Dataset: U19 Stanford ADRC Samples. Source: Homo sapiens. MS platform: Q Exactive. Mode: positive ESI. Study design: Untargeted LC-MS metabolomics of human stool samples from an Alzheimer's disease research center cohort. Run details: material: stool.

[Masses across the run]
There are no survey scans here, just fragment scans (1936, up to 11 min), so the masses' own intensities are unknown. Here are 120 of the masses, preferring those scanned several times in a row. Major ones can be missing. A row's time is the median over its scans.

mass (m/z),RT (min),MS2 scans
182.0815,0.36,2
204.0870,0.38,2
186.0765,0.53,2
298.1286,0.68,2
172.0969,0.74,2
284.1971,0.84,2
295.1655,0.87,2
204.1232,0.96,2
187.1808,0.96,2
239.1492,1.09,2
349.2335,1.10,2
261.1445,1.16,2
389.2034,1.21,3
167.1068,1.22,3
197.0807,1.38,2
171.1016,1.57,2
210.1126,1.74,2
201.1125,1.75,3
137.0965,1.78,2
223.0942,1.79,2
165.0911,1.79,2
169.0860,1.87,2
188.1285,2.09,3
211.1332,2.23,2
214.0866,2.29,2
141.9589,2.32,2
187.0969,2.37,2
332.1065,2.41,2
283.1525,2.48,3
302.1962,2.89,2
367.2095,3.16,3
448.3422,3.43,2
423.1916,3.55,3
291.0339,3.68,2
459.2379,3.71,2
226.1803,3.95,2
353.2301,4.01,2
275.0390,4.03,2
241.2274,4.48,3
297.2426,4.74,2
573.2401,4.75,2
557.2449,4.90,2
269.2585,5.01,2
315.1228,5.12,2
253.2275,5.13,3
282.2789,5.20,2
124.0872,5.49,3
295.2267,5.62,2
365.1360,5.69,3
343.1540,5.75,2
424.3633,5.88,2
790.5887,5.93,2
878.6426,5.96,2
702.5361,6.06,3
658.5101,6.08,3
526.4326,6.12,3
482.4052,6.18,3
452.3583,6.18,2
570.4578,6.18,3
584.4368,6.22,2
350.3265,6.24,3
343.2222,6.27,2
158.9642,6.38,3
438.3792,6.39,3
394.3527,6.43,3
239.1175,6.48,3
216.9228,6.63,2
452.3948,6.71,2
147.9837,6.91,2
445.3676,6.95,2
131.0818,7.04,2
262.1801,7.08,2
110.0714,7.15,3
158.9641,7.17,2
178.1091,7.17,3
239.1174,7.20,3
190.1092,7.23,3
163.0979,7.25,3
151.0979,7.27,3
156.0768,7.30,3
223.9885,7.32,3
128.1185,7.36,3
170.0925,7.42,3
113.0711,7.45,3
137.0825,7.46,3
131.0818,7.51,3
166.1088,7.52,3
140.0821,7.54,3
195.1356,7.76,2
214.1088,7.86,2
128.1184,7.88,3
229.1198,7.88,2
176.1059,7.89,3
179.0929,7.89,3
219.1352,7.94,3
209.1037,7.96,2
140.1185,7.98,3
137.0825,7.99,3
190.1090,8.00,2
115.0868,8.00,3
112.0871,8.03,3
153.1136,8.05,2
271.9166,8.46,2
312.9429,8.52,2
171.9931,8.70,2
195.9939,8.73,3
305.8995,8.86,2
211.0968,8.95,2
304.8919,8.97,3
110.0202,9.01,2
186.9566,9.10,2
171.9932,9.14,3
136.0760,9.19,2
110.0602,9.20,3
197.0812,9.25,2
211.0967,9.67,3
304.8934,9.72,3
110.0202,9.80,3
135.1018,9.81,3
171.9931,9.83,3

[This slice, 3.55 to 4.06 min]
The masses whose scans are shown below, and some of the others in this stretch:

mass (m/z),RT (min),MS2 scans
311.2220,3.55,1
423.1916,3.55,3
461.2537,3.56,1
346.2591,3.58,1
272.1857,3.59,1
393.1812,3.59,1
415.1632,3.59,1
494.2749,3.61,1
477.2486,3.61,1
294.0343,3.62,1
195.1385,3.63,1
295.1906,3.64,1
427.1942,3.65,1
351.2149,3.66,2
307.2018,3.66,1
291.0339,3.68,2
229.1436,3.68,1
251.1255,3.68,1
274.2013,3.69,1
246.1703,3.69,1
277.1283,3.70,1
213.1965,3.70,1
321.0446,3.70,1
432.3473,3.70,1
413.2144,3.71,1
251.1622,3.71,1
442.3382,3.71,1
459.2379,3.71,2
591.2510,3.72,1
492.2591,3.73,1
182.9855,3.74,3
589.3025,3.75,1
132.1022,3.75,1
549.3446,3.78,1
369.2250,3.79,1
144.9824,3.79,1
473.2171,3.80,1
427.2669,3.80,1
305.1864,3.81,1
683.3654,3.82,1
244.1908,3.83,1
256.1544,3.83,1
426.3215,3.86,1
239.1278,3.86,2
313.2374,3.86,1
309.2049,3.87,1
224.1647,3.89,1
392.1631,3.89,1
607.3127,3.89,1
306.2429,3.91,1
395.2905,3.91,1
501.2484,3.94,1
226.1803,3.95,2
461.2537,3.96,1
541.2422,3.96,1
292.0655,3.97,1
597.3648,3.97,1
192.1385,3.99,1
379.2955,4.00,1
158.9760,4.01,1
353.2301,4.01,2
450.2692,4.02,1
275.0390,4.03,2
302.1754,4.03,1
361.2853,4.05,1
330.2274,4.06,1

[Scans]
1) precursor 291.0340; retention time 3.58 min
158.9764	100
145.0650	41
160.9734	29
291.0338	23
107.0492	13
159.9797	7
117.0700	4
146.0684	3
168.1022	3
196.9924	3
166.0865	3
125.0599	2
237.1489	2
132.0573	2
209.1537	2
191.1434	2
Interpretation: Ion formula probably C16H13Cl2O+. (p = 0.89).
Peak assignments:
- 107.0492 C7H7O+
- 145.0650 C10H9O+
- 158.9764 C7H5Cl2+
- 291.0338 C16H13Cl2O+ precursor

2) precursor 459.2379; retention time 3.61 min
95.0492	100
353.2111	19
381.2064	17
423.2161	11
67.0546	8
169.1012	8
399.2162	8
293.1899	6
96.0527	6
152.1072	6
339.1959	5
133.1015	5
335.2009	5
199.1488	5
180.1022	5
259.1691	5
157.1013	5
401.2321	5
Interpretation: Likely formula C26H34O7 ([M+H]+, ion C26H35O7+). (p = 0.81).
Peak assignments:
- 67.0546 C5H7+
- 95.0492 C6H7O+
- 133.1015 C10H13+
- 157.1013 C12H13+
- 169.1012 C13H13+
- 199.1488 C15H19+
- 259.1691 C17H23O2+
- 293.1899 C21H25O+
- 335.2009 C23H27O2+
- 339.1959 C22H27O3+
- 353.2111 C23H29O3+
- 381.2064 C24H29O4+ (loss of C2H6O3)
- 399.2162 C24H31O5+ (loss of C2H4O2)
- 401.2321 C24H33O5+ (loss of C2H2O2)
- 423.2161 C26H31O5+ (loss of 2 H2O)

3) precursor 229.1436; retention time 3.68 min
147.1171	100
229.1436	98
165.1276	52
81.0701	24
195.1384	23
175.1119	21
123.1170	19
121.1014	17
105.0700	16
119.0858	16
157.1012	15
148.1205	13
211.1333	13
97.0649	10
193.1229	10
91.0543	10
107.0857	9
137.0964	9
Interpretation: C12H20O4, [M+H]+: FA 12:2;O2 or an isomer (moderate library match). The places of the oxygens and of any double bond are not determined.
Peak assignments:
- 81.0701 C6H9+
- 91.0543 C7H7+
- 97.0649 C6H9O+
- 105.0700 C8H9+
- 107.0857 C8H11+
- 119.0858 C9H11+
- 121.1014 C9H13+
- 123.1170 C9H15+
- 147.1171 C11H15+
- 157.1012 C12H13+
- 165.1276 C11H17O+ (loss of CH2O2 + H2O)
- 175.1119 C12H15O+ (loss of 3 H2O)
- 193.1229 C12H17O2+ (loss of 2 H2O)
- 229.1436 C12H21O4+ precursor

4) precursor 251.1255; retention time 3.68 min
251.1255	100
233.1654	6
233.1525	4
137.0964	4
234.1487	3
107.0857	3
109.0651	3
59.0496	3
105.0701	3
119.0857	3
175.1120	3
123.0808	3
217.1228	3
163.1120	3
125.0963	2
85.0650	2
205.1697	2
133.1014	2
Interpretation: Comes out with scan 3, and together they fit one molecule, C12H20O4, as [M+H]+ there and [M+Na]+ here. Without that clue: Low-mass fragments fit 137.0964 C9H13O+, 125.0963 C8H13O+, 123.0808 C8H11O+, 109.0651 C7H9O+, 107.0857 C8H11+, 85.0650 C5H9O+, 59.0496 C3H7O+.

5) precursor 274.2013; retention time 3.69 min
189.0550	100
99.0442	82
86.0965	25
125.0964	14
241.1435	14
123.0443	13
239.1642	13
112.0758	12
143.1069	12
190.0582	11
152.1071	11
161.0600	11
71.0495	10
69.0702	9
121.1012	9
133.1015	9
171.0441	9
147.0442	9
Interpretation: Ion formula probably C14H28NO4+. (p = 0.78).
Peak assignments:
- 69.0702 C5H9+
- 71.0495 C4H7O+
- 99.0442 C5H7O2+
- 121.1012 C9H13+
- 123.0443 C7H7O2+
- 125.0964 C8H13O+
- 133.1015 C10H13+
- 143.1069 C8H15O2+
- 239.1642 C14H23O3+ (loss of H2O + NH3)

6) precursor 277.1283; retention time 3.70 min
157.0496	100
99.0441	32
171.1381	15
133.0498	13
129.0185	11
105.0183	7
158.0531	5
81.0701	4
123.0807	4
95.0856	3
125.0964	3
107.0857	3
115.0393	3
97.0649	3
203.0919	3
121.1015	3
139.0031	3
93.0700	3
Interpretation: [M+H]+ of C12H20O7; probably Triethyl citrate, CCOC(=O)CC(O)(CC(=O)OCC)C(=O)OCC or a near isomer. (p = 0.73).
Peak assignments:
- 81.0701 C6H9+
- 99.0441 C5H7O2+
- 105.0183 C3H5O4+
- 129.0185 C5H5O4+
- 133.0498 C5H9O4+
- 157.0496 C7H9O4+
- 171.1381 C10H19O2+
Chance of each structure for C12H20O7 [M+H]+:
- Triethyl citrate, CCOC(=O)CC(O)(CC(=O)OCC)C(=O)OCC 0.36
- none of these 0.64

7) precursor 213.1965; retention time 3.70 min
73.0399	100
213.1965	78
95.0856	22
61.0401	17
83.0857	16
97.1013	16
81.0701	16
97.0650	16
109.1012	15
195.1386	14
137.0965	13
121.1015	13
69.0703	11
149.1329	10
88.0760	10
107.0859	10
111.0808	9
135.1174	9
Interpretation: Likely formula C12H24N2O ([M+H]+, ion C12H25N2O+). (p = 0.76).
Peak assignments:
- 69.0703 C5H9+
- 73.0399 C2H5N2O+
- 81.0701 C6H9+
- 83.0857 C6H11+
- 88.0760 C4H10NO+
- 95.0856 C7H11+
- 97.0650 C6H9O+
- 97.1013 C7H13+
- 107.0859 C8H11+
- 109.1012 C8H13+
- 111.0808 C7H11O+
- 121.1015 C9H13+
- 135.1174 C10H15+
- 149.1329 C11H17+
- 213.1965 C12H25N2O+ precursor
Chance of each structure for C12H24N2O [M+H]+:
- C=CCCCCCCCCCNC(N)=O (in silico) 0.20
- none of these 0.80

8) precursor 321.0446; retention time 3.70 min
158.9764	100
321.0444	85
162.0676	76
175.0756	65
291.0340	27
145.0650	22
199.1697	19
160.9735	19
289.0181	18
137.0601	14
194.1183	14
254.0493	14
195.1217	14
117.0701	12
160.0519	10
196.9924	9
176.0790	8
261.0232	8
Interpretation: Ion formula probably C17H15Cl2O2+. (p = 0.69).
Peak assignments:
- 117.0701 C9H9+
- 137.0601 C8H9O2+
- 145.0650 C10H9O+
- 158.9764 C7H5Cl2+
- 162.0676 C10H10O2+•
- 175.0756 C11H11O2+
- 196.9924 C10H7Cl2+
- 254.0493 C16H11ClO+•
- 261.0232 C15H11Cl2+ (loss of C2H4O2)
- 289.0181 C16H11Cl2O+ (loss of CH4O)
- 291.0340 C16H13Cl2O+ (loss of CH2O)
- 321.0444 C17H15Cl2O2+ precursor

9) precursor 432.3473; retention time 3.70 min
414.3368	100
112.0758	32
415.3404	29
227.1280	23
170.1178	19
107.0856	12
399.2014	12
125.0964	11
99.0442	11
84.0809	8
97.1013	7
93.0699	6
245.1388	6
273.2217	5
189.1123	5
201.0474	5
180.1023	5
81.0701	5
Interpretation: Likely formula C27H45NO3 ([M+H]+, ion C27H46NO3+). (p = 0.86). Likely class: Steroids and steroid derivatives.
Peak assignments:
- 81.0701 C6H9+
- 84.0809 C5H10N+
- 93.0699 C7H9+
- 97.1013 C7H13+
- 99.0442 C5H7O2+
- 107.0856 C8H11+
- 112.0758 C6H10NO+
- 125.0964 C8H13O+
- 170.1178 C9H16NO2+
- 180.1023 C10H14NO2+
- 273.2217 C19H29O+
- 414.3368 C27H44NO2+ (loss of H2O)

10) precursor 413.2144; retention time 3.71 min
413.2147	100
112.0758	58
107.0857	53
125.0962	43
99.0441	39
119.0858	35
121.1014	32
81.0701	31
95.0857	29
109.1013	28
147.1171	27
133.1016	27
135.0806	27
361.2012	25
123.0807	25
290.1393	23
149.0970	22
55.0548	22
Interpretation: Likely formula C19H34O8 ([M+Na]+, ion C19H34NaO8+). A better scan would help confirm this. (p = 0.75).
Peak assignments:
- 55.0548 C4H7+
- 81.0701 C6H9+
- 95.0857 C7H11+
- 99.0441 C5H7O2+
- 107.0857 C8H11+
- 109.1013 C8H13+
- 119.0858 C9H11+
- 121.1014 C9H13+
- 123.0807 C8H11O+
- 125.0962 C8H13O+
- 133.1016 C10H13+
- 135.0806 C9H11O+
- 147.1171 C11H15+
- 149.0970 C10H13O+
- 413.2147 C19H34NaO8+ precursor

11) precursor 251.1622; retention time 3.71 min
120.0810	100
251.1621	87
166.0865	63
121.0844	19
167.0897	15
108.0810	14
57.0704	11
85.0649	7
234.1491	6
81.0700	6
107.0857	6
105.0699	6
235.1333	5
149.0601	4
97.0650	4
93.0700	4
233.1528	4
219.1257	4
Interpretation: Low-mass fragments fit 85.0649 C5H9O+, 81.0700 C6H9+, 57.0704 C4H9+.

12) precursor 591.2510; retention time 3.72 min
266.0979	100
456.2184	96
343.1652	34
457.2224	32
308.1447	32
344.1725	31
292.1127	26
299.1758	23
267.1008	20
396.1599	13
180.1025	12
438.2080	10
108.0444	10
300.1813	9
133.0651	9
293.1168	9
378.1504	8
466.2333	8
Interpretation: Likely formula C33H35FN2O7 ([M+H]+, ion C33H36FN2O7+). (p = 0.96). Likely class: Pyrroles.
Peak assignments:
- 108.0444 C6H6NO+
- 133.0651 C9H9O+
- 266.0979 C17H13FNO+
- 299.1758 C18H23N2O2+
- 343.1652 C19H23N2O4+
- 344.1725 C19H24N2O4+•

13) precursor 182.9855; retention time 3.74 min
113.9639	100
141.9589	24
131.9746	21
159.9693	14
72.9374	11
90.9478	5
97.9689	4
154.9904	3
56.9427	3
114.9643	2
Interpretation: Likely inorganic or metal-containing ion. (p = 0.80)

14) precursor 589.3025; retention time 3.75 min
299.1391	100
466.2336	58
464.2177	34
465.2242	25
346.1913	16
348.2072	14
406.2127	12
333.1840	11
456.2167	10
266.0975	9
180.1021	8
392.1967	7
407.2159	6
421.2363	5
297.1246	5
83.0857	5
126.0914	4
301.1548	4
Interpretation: Likely formula C33H40N4O6 ([M+H]+, ion C33H41N4O6+). (p = 0.95). Likely class: Tetrapyrroles and derivatives.
Peak assignments:
- 83.0857 C6H11+
- 126.0914 C7H12NO+
- 180.1021 C10H14NO2+
- 266.0975 C20H12N+
- 297.1246 C17H17N2O3+
- 299.1391 C17H19N2O3+
- 301.1548 C17H21N2O3+
- 333.1840 C21H23N3O+•
- 346.1913 C22H24N3O+
- 348.2072 C22H26N3O+
- 392.1967 C23H26N3O3+
- 406.2127 C24H28N3O3+
- 456.2167 C29H30NO4+
- 464.2177 C26H30N3O5+
- 466.2336 C26H32N3O5+

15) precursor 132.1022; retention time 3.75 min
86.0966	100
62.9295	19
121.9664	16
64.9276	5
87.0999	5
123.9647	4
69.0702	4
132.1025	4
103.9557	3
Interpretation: Likely formula C6H13NO2 ([M+H]+, ion C6H14NO2+). (p = 1.00). Likely class: Carboxylic acids and derivatives.
Peak assignments:
- 69.0702 C5H9+ (loss of CH5NO2)
- 86.0966 C5H12N+ (loss of CH2O2)
- 132.1025 C6H14NO2+ precursor
Chance of each structure for C6H13NO2 [M+H]+:
- Leucine, CC(C)CC(N)C(=O)O 0.34
- Isoleucine, CCC(C)C(N)C(=O)O 0.13
- none of these 0.53

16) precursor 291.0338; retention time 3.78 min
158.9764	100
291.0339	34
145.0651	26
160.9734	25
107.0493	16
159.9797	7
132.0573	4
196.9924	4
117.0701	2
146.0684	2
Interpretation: Ion formula probably C16H13Cl2O+. (p = 0.89).
Peak assignments:
- 107.0493 C7H7O+
- 145.0651 C10H9O+
- 158.9764 C7H5Cl2+
- 291.0339 C16H13Cl2O+ precursor

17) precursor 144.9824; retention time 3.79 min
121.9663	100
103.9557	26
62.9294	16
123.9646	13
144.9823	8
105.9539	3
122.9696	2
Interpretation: Likely inorganic or metal-containing ion. (p = 0.80)

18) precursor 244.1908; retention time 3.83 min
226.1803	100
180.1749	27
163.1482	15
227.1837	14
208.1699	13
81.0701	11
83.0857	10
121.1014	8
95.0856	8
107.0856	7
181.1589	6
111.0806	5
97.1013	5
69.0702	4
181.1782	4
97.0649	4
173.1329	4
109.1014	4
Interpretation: Likely formula C13H25NO3 ([M+H]+, ion C13H26NO3+). (p = 0.97). Likely class: Fatty Acyls.
Peak assignments:
- 69.0702 C5H9+
- 81.0701 C6H9+
- 83.0857 C6H11+
- 95.0856 C7H11+
- 97.1013 C7H13+
- 107.0856 C8H11+
- 111.0806 C7H11O+
- 121.1014 C9H13+
- 163.1482 C12H19+
- 180.1749 C12H22N+ (loss of CH2O2 + H2O)
- 181.1589 C12H21O+ (loss of CH5NO2)
- 208.1699 C13H22NO+ (loss of 2 H2O)
- 226.1803 C13H24NO2+ (loss of H2O)
Chance of each structure for C13H25NO3 [M+H]+:
- 13-amino-13-oxotridecanoic acid, NC(=O)CCCCCCCCCCCC(=O)O (in silico) 0.21
- none of these 0.79

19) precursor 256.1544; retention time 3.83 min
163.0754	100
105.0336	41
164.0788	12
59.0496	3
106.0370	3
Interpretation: Likely formula C13H18O4 ([M+NH4]+, ion C13H22NO4+). (p = 0.99). Likely class: Benzene and substituted derivatives.
Peak assignments:
- 105.0336 C7H5O+
- 163.0754 C10H11O2+
Chance of each structure for C13H18O4 [M+NH4]+:
- 1-(1-hydroxypropan-2-yloxy)propan-2-yl benzoate, CC(CO)OCC(C)OC(=O)c1ccccc1 0.13
- 1-(2-hydroxypropoxy)propan-2-yl benzoate, CC(O)COCC(C)OC(=O)c1ccccc1 0.10
- 2-(2-hydroxypropoxy)propyl benzoate, CC(O)COC(C)COC(=O)c1ccccc1 0.08
- 2-(1-hydroxypropan-2-yloxy)propyl benzoate, CC(CO)OC(C)COC(=O)c1ccccc1 0.05
- none of these 0.64

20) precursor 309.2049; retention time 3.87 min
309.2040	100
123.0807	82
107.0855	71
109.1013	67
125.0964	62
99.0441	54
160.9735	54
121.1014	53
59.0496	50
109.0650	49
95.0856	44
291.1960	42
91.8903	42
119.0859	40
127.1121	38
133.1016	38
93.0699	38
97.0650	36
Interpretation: The ion is C18H29O4+. (p = 1.00).
Peak assignments:
- 59.0496 C3H7O+
- 93.0699 C7H9+
- 95.0856 C7H11+
- 97.0650 C6H9O+
- 99.0441 C5H7O2+
- 107.0855 C8H11+
- 109.0650 C7H9O+
- 109.1013 C8H13+
- 119.0859 C9H11+
- 121.1014 C9H13+
- 123.0807 C8H11O+
- 125.0964 C8H13O+
- 127.1121 C8H15O+
- 133.1016 C10H13+
- 291.1960 C18H27O3+ (loss of H2O)
- 309.2040 C18H29O4+ precursor

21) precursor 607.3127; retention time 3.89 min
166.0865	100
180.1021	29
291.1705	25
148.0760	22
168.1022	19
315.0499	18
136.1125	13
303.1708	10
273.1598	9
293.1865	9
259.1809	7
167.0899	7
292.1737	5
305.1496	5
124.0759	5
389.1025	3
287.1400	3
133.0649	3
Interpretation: Likely formula C33H42N4O7 ([M+H]+, ion C33H43N4O7+). (p = 0.92). Likely class: Tetrapyrroles and derivatives.
Peak assignments:
- 124.0759 C7H10NO+
- 136.1125 C9H14N+
- 148.0760 C9H10NO+
- 166.0865 C9H12NO2+
- 168.1022 C9H14NO2+
- 180.1021 C10H14NO2+
- 259.1809 C16H23N2O+
- 273.1598 C16H21N2O2+
- 291.1705 C16H23N2O3+
- 293.1865 C16H25N2O3+
- 303.1708 C17H23N2O3+
- 305.1496 C16H21N2O4+
- 315.0499 C16H11O7+

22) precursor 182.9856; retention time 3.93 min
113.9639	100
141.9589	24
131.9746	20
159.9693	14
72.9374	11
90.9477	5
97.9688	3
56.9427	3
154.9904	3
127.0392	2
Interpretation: Likely inorganic or metal-containing ion. (p = 0.80)

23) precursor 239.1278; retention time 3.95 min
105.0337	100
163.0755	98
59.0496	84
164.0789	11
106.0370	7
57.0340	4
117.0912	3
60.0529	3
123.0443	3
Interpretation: Elutes with scan 19, and the two masses fit one molecule, C13H18O4, as [M+NH4]+ there and [M+H]+ here. The ion is then C13H19O4+.
Peak assignments:
- 57.0340 C3H5O+
- 59.0496 C3H7O+
- 105.0337 C7H5O+
- 163.0755 C10H11O2+ (loss of C3H8O2)
Chance of each structure for C13H18O4 [M+H]+:
- 1-(1-hydroxypropan-2-yloxy)propan-2-yl benzoate, CC(CO)OCC(C)OC(=O)c1ccccc1 0.05
- 3-(3-hydroxypropoxy)propyl benzoate, O=C(OCCCOCCCO)c1ccccc1 0.04
- 1-(2-hydroxypropoxy)propan-2-yl benzoate, CC(O)COCC(C)OC(=O)c1ccccc1 0.03
- none of these 0.88

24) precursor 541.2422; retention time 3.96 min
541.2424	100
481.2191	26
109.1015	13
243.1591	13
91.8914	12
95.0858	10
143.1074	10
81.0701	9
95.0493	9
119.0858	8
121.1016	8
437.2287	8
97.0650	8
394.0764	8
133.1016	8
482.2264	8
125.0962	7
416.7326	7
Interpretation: Low-mass fragments fit 133.1016 C10H13+, 125.0962 C8H13O+, 121.1016 C9H13+, 119.0858 C9H11+, 109.1015 C8H13+, 97.0650 C6H9O+, 95.0858 C7H11+, 95.0493 C6H7O+, 81.0701 C6H9+.

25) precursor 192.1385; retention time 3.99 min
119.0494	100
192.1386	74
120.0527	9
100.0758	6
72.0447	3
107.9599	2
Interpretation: The ion is C12H18NO+. (p = 1.00). Likely class: Benzene and substituted derivatives.
Peak assignments:
- 100.0758 C5H10NO+ (loss of C7H8)
- 119.0494 C8H7O+ (loss of C4H11N)
- 192.1386 C12H18NO+ precursor

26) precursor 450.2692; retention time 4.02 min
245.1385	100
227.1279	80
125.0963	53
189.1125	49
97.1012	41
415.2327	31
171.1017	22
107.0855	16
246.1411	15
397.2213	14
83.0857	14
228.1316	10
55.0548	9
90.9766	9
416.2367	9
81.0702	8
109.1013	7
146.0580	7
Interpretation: Ion formula probably C21H40NO9+.
Peak assignments:
- 55.0548 C4H7+
- 81.0702 C6H9+
- 83.0857 C6H11+
- 97.1012 C7H13+
- 107.0855 C8H11+
- 109.1013 C8H13+
- 125.0963 C8H13O+
- 171.1017 C9H15O3+
- 189.1125 C9H17O4+
- 227.1279 C12H19O4+
- 245.1385 C12H21O5+
- 397.2213 C21H33O7+ (loss of 2 H2O + NH3)
- 415.2327 C21H35O8+ (loss of H2O + NH3)

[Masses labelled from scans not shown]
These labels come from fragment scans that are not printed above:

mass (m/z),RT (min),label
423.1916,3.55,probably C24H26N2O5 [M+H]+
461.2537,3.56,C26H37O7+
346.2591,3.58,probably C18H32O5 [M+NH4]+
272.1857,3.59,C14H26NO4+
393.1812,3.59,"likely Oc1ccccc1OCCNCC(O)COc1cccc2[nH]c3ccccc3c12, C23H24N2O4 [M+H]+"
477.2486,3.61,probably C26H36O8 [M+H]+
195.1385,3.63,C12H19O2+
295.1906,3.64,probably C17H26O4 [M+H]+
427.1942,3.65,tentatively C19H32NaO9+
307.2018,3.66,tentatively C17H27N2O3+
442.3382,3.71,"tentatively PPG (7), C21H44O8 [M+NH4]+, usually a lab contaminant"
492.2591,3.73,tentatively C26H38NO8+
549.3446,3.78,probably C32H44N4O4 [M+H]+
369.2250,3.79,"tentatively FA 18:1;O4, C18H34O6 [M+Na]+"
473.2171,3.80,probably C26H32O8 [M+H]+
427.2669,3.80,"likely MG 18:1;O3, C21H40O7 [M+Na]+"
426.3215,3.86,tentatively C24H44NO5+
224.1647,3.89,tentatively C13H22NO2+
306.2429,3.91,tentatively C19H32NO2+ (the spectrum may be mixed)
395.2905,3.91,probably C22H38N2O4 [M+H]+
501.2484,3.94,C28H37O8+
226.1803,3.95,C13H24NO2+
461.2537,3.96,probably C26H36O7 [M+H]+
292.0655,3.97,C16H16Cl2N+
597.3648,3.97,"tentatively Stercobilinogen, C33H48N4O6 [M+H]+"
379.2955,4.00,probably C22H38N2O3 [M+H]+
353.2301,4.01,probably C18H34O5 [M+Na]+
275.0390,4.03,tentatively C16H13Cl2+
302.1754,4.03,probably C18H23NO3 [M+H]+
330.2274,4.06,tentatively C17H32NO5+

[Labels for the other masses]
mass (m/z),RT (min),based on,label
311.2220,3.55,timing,probably [M+H-H2O]+ of the molecule that gives 346.2591 (C18H32O5)
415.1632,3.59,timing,probably [M+Na]+ of the molecule that gives 393.1812 (likely Oc1ccccc1OCCNCC(O)COc1cccc2[nH]c3ccccc3c12)
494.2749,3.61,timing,probably [M+NH4]+ of the molecule that gives 477.2486 (C26H36O8)
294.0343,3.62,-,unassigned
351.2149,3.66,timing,probably [M+Na]+ of the molecule that gives 346.2591 (C18H32O5)
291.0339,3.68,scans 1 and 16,tentatively C16H13Cl2O+
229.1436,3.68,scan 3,"tentatively FA 12:2;O2 or an isomer, C12H20O4 [M+H]+"
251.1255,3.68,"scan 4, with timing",probably [M+Na]+ of the molecule that gives 229.1436 (tentatively FA 12:2;O2 or an isomer)
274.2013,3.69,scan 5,tentatively C14H28NO4+
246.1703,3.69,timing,probably [M+NH4]+ of the molecule that gives 229.1436 (tentatively FA 12:2;O2 or an isomer)
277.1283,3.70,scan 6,"likely Triethyl citrate or an isomer, C12H20O7 [M+H]+, usually a lab contaminant"
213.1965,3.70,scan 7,probably C12H24N2O [M+H]+
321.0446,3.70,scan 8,tentatively C17H15Cl2O2+
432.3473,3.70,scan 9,probably C27H45NO3 [M+H]+
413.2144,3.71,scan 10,probably C19H34O8 [M+Na]+
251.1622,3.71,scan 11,unassigned
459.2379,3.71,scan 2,probably C26H34O7 [M+H]+
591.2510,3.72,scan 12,probably C33H35FN2O7 [M+H]+
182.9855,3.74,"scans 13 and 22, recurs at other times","probably an inorganic or metal-containing ion (perhaps background, or a peak's tail)"
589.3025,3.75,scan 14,probably C33H40N4O6 [M+H]+
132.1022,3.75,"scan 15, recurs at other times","probably C6H13NO2 [M+H]+ (perhaps background, or a peak's tail)"
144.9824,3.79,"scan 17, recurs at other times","probably an inorganic or metal-containing ion (perhaps background, or a peak's tail)"
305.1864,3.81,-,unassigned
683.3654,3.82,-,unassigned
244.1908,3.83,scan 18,probably C13H25NO3 [M+H]+
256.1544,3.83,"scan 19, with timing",probably [M+NH4]+ of the molecule that gives 239.1278 (C13H18O4)
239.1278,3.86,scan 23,probably C13H18O4 [M+H]+
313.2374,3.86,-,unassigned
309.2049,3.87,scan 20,C18H29O4+
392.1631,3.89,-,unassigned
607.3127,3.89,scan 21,probably C33H42N4O7 [M+H]+
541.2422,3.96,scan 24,unassigned
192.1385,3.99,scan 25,C12H18NO+
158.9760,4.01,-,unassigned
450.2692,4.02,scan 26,tentatively C21H40NO9+
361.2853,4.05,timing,probably [M+H-H2O]+ of the molecule that gives 379.2955 (C22H38N2O3)

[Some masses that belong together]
- At 3.58 min, 3 masses probably come from one molecule, C18H32O5: 346.2591 [M+NH4]+, 351.2149 [M+Na]+ and 311.2220 [M+H-H2O]+.
- At 3.59 min, 2 masses probably come from one molecule, likely Oc1ccccc1OCCNCC(O)COc1cccc2[nH]c3ccccc3c12 (C23H24N2O4): 393.1812 [M+H]+ and 415.1632 [M+Na]+.
- At 3.61 min, 2 masses probably come from one molecule, C26H36O8: 477.2486 [M+H]+ and 494.2749 [M+NH4]+.
- At 3.68 min, 3 masses probably come from one molecule, tentatively FA 12:2;O2 or an isomer (C12H20O4): 229.1436 [M+H]+, 251.1255 [M+Na]+ and 246.1703 [M+NH4]+.
- At 3.86 min, 2 masses probably come from one molecule, C13H18O4: 239.1278 [M+H]+ and 256.1544 [M+NH4]+.
- At 4.00 min, 2 masses probably come from one molecule, C22H38N2O3: 379.2955 [M+H]+ and 361.2853 [M+H-H2O]+.